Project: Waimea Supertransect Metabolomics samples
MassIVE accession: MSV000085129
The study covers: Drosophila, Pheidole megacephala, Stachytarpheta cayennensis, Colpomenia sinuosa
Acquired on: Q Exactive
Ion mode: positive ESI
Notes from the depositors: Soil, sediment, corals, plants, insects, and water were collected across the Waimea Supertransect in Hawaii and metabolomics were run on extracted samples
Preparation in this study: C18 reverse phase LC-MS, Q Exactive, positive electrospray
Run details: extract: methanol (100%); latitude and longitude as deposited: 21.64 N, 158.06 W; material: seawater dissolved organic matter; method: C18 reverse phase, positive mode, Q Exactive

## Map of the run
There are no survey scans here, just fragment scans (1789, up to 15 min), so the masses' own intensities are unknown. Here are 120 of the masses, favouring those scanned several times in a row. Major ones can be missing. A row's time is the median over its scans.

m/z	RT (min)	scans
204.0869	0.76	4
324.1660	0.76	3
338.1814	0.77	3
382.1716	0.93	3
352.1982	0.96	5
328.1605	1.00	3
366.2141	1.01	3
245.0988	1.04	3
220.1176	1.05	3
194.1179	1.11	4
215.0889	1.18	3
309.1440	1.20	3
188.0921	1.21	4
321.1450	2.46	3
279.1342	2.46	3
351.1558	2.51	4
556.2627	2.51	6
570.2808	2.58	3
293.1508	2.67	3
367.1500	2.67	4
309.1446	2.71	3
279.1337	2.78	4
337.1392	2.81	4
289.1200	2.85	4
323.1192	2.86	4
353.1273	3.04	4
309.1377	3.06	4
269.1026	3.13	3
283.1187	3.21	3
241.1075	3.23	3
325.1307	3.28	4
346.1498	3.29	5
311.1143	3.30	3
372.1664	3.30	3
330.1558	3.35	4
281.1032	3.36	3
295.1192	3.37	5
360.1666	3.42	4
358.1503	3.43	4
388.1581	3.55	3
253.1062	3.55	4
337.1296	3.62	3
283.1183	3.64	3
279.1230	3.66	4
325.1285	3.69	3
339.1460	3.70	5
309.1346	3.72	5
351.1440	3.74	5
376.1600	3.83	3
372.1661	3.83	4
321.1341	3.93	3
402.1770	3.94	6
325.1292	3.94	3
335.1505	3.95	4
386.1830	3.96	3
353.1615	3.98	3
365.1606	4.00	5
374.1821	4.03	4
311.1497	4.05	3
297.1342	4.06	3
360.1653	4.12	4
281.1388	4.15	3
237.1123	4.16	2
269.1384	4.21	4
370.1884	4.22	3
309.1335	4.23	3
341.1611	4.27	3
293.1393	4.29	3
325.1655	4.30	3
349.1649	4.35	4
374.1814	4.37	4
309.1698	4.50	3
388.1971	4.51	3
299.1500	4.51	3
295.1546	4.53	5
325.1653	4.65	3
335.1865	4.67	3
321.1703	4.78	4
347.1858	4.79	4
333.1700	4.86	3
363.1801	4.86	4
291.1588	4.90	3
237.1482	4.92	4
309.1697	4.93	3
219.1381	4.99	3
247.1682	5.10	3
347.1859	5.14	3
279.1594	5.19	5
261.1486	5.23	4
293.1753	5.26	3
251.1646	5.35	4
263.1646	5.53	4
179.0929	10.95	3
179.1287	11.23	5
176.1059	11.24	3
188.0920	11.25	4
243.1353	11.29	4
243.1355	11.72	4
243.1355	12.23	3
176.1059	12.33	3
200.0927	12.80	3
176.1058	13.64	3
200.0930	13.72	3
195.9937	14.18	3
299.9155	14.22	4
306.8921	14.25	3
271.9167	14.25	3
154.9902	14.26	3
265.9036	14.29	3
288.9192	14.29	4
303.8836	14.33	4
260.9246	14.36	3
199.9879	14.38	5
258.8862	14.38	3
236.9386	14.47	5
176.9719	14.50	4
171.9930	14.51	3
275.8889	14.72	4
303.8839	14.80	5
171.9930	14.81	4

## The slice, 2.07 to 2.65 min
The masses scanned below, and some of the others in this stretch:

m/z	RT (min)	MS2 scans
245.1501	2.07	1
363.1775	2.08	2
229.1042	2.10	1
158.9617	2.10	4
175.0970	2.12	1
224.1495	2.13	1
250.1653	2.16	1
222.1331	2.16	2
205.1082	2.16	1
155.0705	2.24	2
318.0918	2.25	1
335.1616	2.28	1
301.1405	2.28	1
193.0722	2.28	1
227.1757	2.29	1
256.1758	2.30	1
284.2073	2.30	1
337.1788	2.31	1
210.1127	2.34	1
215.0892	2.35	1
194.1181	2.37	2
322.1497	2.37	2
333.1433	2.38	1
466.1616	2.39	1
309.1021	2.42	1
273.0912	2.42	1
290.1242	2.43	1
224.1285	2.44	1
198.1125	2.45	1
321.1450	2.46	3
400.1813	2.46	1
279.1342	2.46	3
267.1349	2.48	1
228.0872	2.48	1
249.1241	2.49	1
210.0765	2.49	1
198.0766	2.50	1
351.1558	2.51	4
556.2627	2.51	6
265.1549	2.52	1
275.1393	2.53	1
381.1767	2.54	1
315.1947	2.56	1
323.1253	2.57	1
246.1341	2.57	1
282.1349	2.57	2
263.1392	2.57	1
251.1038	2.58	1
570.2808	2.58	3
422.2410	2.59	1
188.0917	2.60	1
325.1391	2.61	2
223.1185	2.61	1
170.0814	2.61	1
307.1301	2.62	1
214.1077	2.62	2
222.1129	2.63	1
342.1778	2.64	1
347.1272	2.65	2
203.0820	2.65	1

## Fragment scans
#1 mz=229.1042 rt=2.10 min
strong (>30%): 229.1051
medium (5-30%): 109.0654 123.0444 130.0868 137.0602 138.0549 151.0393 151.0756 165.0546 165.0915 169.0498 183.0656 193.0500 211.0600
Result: Ion formula C9H18NaO5+; adduct and structure open. Another ion of the same compound would help confirm this.

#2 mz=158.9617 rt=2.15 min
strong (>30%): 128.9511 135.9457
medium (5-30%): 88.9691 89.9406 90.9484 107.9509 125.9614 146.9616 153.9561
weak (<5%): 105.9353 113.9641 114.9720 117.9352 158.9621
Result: Reads as salt cluster ion.

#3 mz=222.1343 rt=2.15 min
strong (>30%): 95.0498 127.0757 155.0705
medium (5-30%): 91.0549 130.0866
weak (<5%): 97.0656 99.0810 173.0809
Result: Best ion formula, uncertain: C9H20NO5+. Another ion of the same compound would help confirm this.
Peak formulas, by exact mass: 155.0705: C8H11O3+ | 127.0757: C7H11O2+ | 99.0810: C6H11O+ | 95.0498: C6H7O+ | 91.0549: C7H7+

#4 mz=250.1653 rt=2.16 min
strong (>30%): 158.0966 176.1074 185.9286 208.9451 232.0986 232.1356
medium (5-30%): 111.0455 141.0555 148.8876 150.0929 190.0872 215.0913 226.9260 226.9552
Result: Unknown.

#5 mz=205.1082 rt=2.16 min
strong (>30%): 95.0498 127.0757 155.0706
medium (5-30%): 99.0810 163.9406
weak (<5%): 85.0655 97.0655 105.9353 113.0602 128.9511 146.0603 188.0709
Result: C9H17O5+; most likely C9H16O5 as [M+H]+. No structure assigned.
Peak formulas, by exact mass: 155.0706: C8H11O3+ | 127.0757: C7H11O2+ | 99.0810: C6H11O+ | 97.0655: C6H9O+ | 95.0498: C6H7O+

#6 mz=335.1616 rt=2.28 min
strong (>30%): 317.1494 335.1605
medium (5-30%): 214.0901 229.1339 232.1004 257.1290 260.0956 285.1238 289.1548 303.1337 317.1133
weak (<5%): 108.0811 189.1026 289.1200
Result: C17H23N2O5+; most likely C17H22N2O5 as [M+H]+. No structure assigned.
Peak formulas, by exact mass: 335.1605: precursor | 317.1494: C17H21N2O4+ | 303.1337: C16H19N2O4+ | 289.1548: C16H21N2O3+ | 285.1238: C16H17N2O3+ | 257.1290: C15H17N2O2+ | 229.1339: C14H17N2O+ | 189.1026: C11H13N2O+ | 108.0811: C7H10N+

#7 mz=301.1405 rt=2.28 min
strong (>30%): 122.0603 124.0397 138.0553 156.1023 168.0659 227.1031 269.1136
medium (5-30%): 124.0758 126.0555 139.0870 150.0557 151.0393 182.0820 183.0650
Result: C13H21N2O6+; most likely C13H20N2O6 as [M+H]+. No structure assigned.
Peak formulas, by exact mass: 269.1136: C12H17N2O5+ | 227.1031: C10H15N2O4+ | 183.0650: C9H11O4+ | 182.0820: C9H12NO3+ | 168.0659: C8H10NO3+ | 156.1023: C8H14NO2+ | 151.0393: C8H7O3+ | 150.0557: C8H8NO2+ | 139.0870: C7H11N2O+ | 138.0553: C7H8NO2+ | 126.0555: C6H8NO2+ | 124.0758: C7H10NO+ | 124.0397: C6H6NO2+ | 122.0603: C7H8NO+

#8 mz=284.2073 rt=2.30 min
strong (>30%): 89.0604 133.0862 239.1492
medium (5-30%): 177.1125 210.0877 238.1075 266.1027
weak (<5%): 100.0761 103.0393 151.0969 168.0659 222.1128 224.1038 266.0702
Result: Tentatively 3,6,9,12,15-Pentaoxaheptadecan-1-ol, CCOCCOCCOCCOCCOCCO (C12H26O6, [M+NH4]+).
Candidates for C12H26O6 [M+NH4]+, with the chance of each: 3,6,9,12,15-Pentaoxaheptadecan-1-ol, CCOCCOCCOCCOCCOCCO: 0.53 | not listed: 0.47
Peak formulas, by exact mass: 239.1492: C10H23O6+ | 151.0969: C6H15O4+ | 133.0862: C6H13O3+ | 89.0604: C4H9O2+

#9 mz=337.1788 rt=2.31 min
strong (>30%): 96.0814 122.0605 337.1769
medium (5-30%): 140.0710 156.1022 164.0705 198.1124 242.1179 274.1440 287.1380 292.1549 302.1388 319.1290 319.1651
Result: Best ion formula, uncertain: C17H25N2O5+.
Peak formulas, by exact mass: 337.1769: precursor | 319.1651: C17H23N2O4+ | 302.1388: C17H20NO4+ | 292.1549: C16H22NO4+ | 274.1440: C16H20NO3+ | 242.1179: C15H16NO2+ | 198.1124: C10H16NO3+ | 164.0705: C9H10NO2+ | 156.1022: C8H14NO2+ | 140.0710: C7H10NO2+ | 122.0605: C7H8NO+ | 96.0814: C6H10N+

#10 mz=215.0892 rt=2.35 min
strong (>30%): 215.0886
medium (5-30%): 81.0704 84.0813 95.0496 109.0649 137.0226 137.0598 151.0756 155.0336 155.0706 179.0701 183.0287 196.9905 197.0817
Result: By mass alone: 84.0813 C5H10N+.

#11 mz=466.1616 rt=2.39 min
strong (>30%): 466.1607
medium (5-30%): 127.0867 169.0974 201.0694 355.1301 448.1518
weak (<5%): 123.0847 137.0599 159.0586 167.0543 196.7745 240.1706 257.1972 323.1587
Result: Tentative formulas, best first: C19H29N3NaO7S+ 0.37. Losses from the precursor: H2O to 448.1518.

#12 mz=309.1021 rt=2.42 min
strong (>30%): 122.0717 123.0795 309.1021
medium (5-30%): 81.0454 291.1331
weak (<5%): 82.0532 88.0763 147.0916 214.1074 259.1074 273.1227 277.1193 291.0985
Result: Best ion formula, uncertain: C13H17N4O3S+.
Candidates, with the chance of each: cycotiamine, CC(=C1CCOC(=O)S1)N(C=O)Cc1cnc(C)nc1N as [M+H]+: 0.30 | Cc1ncc(C[n+]2csc(CCOC(=O)O)c2C)c(N)n1 as [M]+ (in silico): 0.06 | not listed: 0.64
Peak formulas, by exact mass: 309.1021: precursor | 147.0916: C9H11N2+ | 123.0795: C6H9N3+• | 122.0717: C6H8N3+ | 81.0454: C4H5N2+

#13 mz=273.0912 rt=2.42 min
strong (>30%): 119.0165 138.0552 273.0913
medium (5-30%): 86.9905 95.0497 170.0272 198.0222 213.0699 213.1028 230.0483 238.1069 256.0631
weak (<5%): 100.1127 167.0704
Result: C11H17N2O4S+; most likely C11H16N2O4S as [M+H]+. No structure assigned.
Peak formulas, by exact mass: 273.0913: precursor | 230.0483: C9H12NO4S+ | 213.0699: C9H13N2O2S+ | 198.0222: C8H8NO3S+ | 170.0272: C7H8NO2S+ | 138.0552: C7H8NO2+ | 119.0165: C4H7O2S+ | 100.1127: C6H14N+ | 95.0497: C6H7O+ | 86.9905: C3H3OS+

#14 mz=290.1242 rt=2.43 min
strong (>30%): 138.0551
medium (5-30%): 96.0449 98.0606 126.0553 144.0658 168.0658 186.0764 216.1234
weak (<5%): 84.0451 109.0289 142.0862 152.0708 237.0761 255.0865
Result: Ion formula C12H20NO7+; adduct and structure open.
Candidates for C12H19NO7 [M+H]+, with the chance of each: C=C(C)C(=O)OC1OC(CO)C(O)C(O)C1NC(C)=O: 0.13 | CC(=O)N(C(=O)C1CC1)C1C(O)OC(CO)C(O)C1O (in silico): 0.04 | C=C(C)C(=O)OCC1OC(O)C(NC(C)=O)C(O)C1O: 0.03 | not listed: 0.80
Peak formulas, by exact mass: 255.0865: C12H15O6+ | 216.1234: C10H18NO4+ | 186.0764: C8H12NO4+ | 168.0658: C8H10NO3+ | 144.0658: C6H10NO3+ | 138.0551: C7H8NO2+ | 126.0553: C6H8NO2+ | 98.0606: C5H8NO+ | 96.0449: C5H6NO+ | 84.0451: C4H6NO+

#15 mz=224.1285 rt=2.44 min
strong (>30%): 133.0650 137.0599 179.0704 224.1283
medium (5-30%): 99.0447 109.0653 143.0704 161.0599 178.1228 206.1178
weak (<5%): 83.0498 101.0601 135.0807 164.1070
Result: Ion formula C12H18NO3+; adduct and structure open. Class: Carboxylic acids and derivatives.
Peak formulas, by exact mass: 224.1283: precursor | 206.1178: C12H16NO2+ | 179.0704: C10H11O3+ | 178.1228: C11H16NO+ | 161.0599: C10H9O2+ | 143.0704: C7H11O3+ | 137.0599: C8H9O2+ | 133.0650: C9H9O+ | 109.0653: C7H9O+ | 99.0447: C5H7O2+

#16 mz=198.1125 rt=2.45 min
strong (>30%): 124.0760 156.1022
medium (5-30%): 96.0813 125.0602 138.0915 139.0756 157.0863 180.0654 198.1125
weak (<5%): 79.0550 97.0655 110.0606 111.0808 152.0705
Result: Ion formula C10H16NO3+; adduct and structure open.
Peak formulas, by exact mass: 198.1125: precursor | 157.0863: C8H13O3+ | 156.1022: C8H14NO2+ | 139.0756: C8H11O2+ | 138.0915: C8H12NO+ | 125.0602: C7H9O2+ | 124.0760: C7H10NO+ | 96.0813: C6H10N+

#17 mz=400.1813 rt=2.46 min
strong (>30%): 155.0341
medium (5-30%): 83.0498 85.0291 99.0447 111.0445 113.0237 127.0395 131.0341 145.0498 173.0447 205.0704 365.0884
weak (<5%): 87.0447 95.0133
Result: C15H30NO11+; most likely C15H26O11 as [M+NH4]+. No structure assigned.
Peak formulas, by exact mass: 205.0704: C8H13O6+ | 173.0447: C7H9O5+ | 155.0341: C7H7O4+ | 145.0498: C6H9O4+ | 131.0341: C5H7O4+ | 127.0395: C6H7O3+ | 113.0237: C5H5O3+ | 111.0445: C6H7O2+ | 99.0447: C5H7O2+ | 95.0133: C5H3O2+ | 87.0447: C4H7O2+ | 85.0291: C4H5O2+ | 83.0498: C5H7O+

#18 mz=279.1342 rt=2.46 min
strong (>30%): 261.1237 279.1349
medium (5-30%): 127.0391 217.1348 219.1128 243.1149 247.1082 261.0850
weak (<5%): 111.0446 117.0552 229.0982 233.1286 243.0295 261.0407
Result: C14H19N2O4+; most likely C14H18N2O4 as [M+H]+. No structure assigned.
Peak formulas, by exact mass: 279.1349: precursor | 261.1237: C14H17N2O3+ | 247.1082: C13H15N2O3+ | 243.1149: C14H15N2O2+ | 233.1286: C13H17N2O2+ | 229.0982: C13H13N2O2+ | 219.1128: C12H15N2O2+ | 217.1348: C13H17N2O+ | 127.0391: C6H7O3+ | 117.0552: C5H9O3+ | 111.0446: C6H7O2+

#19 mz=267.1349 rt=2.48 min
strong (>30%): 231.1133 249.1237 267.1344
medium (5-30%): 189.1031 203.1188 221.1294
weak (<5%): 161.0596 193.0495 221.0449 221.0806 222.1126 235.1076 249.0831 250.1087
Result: C13H19N2O4+; most likely C13H18N2O4 as [M+H]+. No structure assigned.
Peak formulas, by exact mass: 267.1344: precursor | 249.1237: C13H17N2O3+ | 235.1076: C12H15N2O3+ | 231.1133: C13H15N2O2+ | 221.1294: C12H17N2O2+ | 203.1188: C12H15N2O+ | 189.1031: C11H13N2O+

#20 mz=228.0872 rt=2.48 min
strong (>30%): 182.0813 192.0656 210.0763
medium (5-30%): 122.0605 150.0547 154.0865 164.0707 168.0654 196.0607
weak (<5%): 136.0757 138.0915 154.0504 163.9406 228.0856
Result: C10H14NO5+; most likely C10H13NO5 as [M+H]+. No structure assigned.
Peak formulas, by exact mass: 228.0856: precursor | 210.0763: C10H12NO4+ | 196.0607: C9H10NO4+ | 192.0656: C10H10NO3+ | 182.0813: C9H12NO3+ | 168.0654: C8H10NO3+ | 164.0707: C9H10NO2+ | 154.0865: C8H12NO2+ | 154.0504: C7H8NO3+ | 150.0547: C8H8NO2+ | 138.0915: C8H12NO+ | 136.0757: C8H10NO+ | 122.0605: C7H8NO+

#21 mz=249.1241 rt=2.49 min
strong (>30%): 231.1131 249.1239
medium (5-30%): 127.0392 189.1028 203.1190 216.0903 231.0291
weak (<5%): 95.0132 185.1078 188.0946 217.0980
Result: Comes out with scan 19, and together they fit one molecule, C13H18N2O4, as [M+H]+ there and [M+H-H2O]+ here. That would make the ion C13H17N2O3+.
Peak formulas, by exact mass: 249.1239: precursor | 231.1131: C13H15N2O2+ | 203.1190: C12H15N2O+ | 189.1028: C11H13N2O+ | 127.0392: C6H7O3+

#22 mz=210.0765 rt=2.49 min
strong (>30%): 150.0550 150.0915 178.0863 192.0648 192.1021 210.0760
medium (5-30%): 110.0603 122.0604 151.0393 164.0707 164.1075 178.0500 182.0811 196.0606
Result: Appears at about the same time as scan 20, and the two masses fit one molecule, C10H13NO5, as [M+H]+ there and [M+H-H2O]+ here. So this ion is probably C10H12NO4+.

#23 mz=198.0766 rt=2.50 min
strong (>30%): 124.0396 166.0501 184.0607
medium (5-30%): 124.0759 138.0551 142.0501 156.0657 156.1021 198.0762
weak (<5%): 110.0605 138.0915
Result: Ion formula C9H12NO4+; adduct and structure open.
Peak formulas, by exact mass: 198.0762: precursor | 184.0607: C8H10NO4+ | 166.0501: C8H8NO3+ | 156.0657: C7H10NO3+ | 142.0501: C6H8NO3+ | 138.0551: C7H8NO2+ | 124.0759: C7H10NO+ | 124.0396: C6H6NO2+

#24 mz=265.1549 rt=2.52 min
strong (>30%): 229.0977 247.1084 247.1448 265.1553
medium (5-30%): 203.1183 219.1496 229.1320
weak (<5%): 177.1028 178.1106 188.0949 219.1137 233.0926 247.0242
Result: Ion formula C14H21N2O3+; adduct and structure open.
Peak formulas, by exact mass: 265.1553: precursor | 247.1448: C14H19N2O2+ | 219.1496: C13H19N2O+ | 203.1183: C12H15N2O+

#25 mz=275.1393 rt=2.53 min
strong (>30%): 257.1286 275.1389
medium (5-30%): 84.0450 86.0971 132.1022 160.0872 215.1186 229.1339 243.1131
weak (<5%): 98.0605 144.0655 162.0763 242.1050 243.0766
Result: Ion formula C15H19N2O3+; adduct and structure open.
Peak formulas, by exact mass: 275.1389: precursor | 257.1286: C15H17N2O2+ | 243.1131: C14H15N2O2+ | 229.1339: C14H17N2O+ | 215.1186: C13H15N2O+ | 132.1022: C6H14NO2+ | 98.0605: C5H8NO+ | 86.0971: C5H12N+ | 84.0450: C4H6NO+

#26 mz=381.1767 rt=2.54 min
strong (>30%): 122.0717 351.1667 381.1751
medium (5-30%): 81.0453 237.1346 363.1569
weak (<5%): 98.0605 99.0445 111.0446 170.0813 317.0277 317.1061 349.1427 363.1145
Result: Best ion formula, uncertain: C16H29O10+. Another ion of the same compound would help confirm this.

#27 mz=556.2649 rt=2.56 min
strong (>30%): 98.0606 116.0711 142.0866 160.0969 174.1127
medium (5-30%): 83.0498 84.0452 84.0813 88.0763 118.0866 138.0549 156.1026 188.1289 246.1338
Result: C23H42NO14+; most likely C23H41NO14 as [M+H]+. No structure assigned.
Peak formulas, by exact mass: 246.1338: C11H20NO5+ | 188.1289: C9H18NO3+ | 174.1127: C8H16NO3+ | 160.0969: C7H14NO3+ | 156.1026: C8H14NO2+ | 142.0866: C7H12NO2+ | 138.0549: C7H8NO2+ | 118.0866: C5H12NO2+ | 116.0711: C5H10NO2+ | 98.0606: C5H8NO+ | 88.0763: C4H10NO+ | 84.0813: C5H10N+ | 84.0452: C4H6NO+ | 83.0498: C5H7O+

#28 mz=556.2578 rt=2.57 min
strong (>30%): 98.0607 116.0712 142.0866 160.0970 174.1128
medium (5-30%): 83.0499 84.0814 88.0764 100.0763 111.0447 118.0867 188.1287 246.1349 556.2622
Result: Ion formula C23H42NO14+; adduct and structure open.
Peak formulas, by exact mass: 556.2622: precursor | 246.1349: C11H20NO5+ | 188.1287: C9H18NO3+ | 174.1128: C8H16NO3+ | 160.0970: C7H14NO3+ | 142.0866: C7H12NO2+ | 118.0867: C5H12NO2+ | 116.0712: C5H10NO2+ | 111.0447: C6H7O2+ | 100.0763: C5H10NO+ | 98.0607: C5H8NO+ | 88.0764: C4H10NO+ | 84.0814: C5H10N+ | 83.0499: C5H7O+

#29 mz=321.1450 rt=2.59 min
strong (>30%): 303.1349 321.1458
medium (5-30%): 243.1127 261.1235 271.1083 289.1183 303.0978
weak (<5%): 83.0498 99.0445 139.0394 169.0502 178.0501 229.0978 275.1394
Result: Ion formula C16H21N2O5+; adduct and structure open.
Peak formulas, by exact mass: 321.1458: precursor | 303.1349: C16H19N2O4+ | 289.1183: C15H17N2O4+ | 275.1394: C15H19N2O3+ | 271.1083: C15H15N2O3+ | 261.1235: C14H17N2O3+ | 243.1127: C14H15N2O2+ | 229.0978: C13H13N2O2+ | 178.0501: C9H8NO3+ | 169.0502: C8H9O4+ | 139.0394: C7H7O3+ | 99.0445: C5H7O2+ | 83.0498: C5H7O+

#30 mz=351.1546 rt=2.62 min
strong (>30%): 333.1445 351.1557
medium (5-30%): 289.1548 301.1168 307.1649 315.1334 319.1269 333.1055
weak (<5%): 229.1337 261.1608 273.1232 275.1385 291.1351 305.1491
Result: Best ion formula, uncertain: C17H23N2O6+. A better scan would help confirm this.
Peak formulas, by exact mass: 351.1557: precursor | 333.1445: C17H21N2O5+ | 315.1334: C17H19N2O4+ | 307.1649: C16H23N2O4+ | 305.1491: C16H21N2O4+ | 291.1351: C15H19N2O4+ | 289.1548: C16H21N2O3+ | 273.1232: C15H17N2O3+ | 261.1608: C15H21N2O2+ | 229.1337: C14H17N2O+

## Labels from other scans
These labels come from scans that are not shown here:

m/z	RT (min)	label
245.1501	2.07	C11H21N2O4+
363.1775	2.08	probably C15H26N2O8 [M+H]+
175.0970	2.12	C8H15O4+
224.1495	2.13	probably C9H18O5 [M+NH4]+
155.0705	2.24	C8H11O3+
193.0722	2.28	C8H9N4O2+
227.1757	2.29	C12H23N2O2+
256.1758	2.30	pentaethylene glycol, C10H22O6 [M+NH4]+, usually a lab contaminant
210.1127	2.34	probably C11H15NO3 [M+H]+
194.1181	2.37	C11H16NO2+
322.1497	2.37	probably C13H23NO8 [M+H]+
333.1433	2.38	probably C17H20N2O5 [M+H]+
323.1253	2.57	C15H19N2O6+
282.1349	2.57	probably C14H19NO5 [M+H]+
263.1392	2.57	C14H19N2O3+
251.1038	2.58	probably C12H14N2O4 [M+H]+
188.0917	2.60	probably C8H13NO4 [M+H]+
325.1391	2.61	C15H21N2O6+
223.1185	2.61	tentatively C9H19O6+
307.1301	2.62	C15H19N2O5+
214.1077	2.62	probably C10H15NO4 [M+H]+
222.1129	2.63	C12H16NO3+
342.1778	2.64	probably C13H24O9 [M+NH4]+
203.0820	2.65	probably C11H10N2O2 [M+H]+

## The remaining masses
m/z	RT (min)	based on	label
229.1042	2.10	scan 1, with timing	probably [M+Na]+ of the molecule that gives 224.1495 (C9H18O5)
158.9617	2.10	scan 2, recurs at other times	probably a salt cluster ion (perhaps background, or a peak's tail)
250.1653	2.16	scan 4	unlabelled
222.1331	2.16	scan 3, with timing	probably [M+NH4]+ of the molecule that gives 205.1082 (C9H16O5)
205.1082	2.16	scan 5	probably C9H16O5 [M+H]+
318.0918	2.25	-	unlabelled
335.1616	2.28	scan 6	probably C17H22N2O5 [M+H]+
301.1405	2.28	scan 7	probably C13H20N2O6 [M+H]+
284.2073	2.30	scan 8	tentatively 3,6,9,12,15-Pentaoxaheptadecan-1-ol, C12H26O6 [M+NH4]+, usually a lab contaminant
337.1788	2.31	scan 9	tentatively C17H25N2O5+
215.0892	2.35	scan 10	unlabelled
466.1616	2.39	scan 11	unlabelled
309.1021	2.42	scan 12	tentatively C13H17N4O3S+
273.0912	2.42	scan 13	probably C11H16N2O4S [M+H]+
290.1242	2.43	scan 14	C12H20NO7+
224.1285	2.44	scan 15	C12H18NO3+
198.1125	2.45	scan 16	C10H16NO3+
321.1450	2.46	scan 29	C16H21N2O5+
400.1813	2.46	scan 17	probably C15H26O11 [M+NH4]+
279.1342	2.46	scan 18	probably C14H18N2O4 [M+H]+
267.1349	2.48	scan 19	probably C13H18N2O4 [M+H]+
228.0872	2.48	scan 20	probably C10H13NO5 [M+H]+
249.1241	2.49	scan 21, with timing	probably [M+H-H2O]+ of the molecule that gives 267.1349 (C13H18N2O4)
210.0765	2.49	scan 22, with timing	probably [M+H-H2O]+ of the molecule that gives 228.0872 (C10H13NO5)
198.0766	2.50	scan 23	C9H12NO4+
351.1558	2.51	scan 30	tentatively C17H23N2O6+
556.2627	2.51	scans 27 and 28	probably C23H41NO14 [M+H]+
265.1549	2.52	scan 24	C14H21N2O3+
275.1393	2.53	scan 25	C15H19N2O3+
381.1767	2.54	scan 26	tentatively C16H29O10+
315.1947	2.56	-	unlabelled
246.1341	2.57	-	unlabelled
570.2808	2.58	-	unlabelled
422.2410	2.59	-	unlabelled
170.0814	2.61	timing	probably [M+H-H2O]+ of the molecule that gives 188.0917 (C8H13NO4)
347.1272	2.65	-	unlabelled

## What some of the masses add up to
- At 2.13 min, 2 masses probably come from one molecule, C9H18O5: 224.1495 [M+NH4]+ and 229.1042 [M+Na]+.
- At 2.16 min, 2 masses probably come from one molecule, C9H16O5: 205.1082 [M+H]+ and 222.1331 [M+NH4]+.
- At 2.48 min, 2 masses probably come from one molecule, C13H18N2O4: 267.1349 [M+H]+ and 249.1241 [M+H-H2O]+.
- At 2.48 min, 2 masses probably come from one molecule, C10H13NO5: 228.0872 [M+H]+ and 210.0765 [M+H-H2O]+.
- At 2.60 min, 2 masses probably come from one molecule, C8H13NO4: 188.0917 [M+H]+ and 170.0814 [M+H-H2O]+.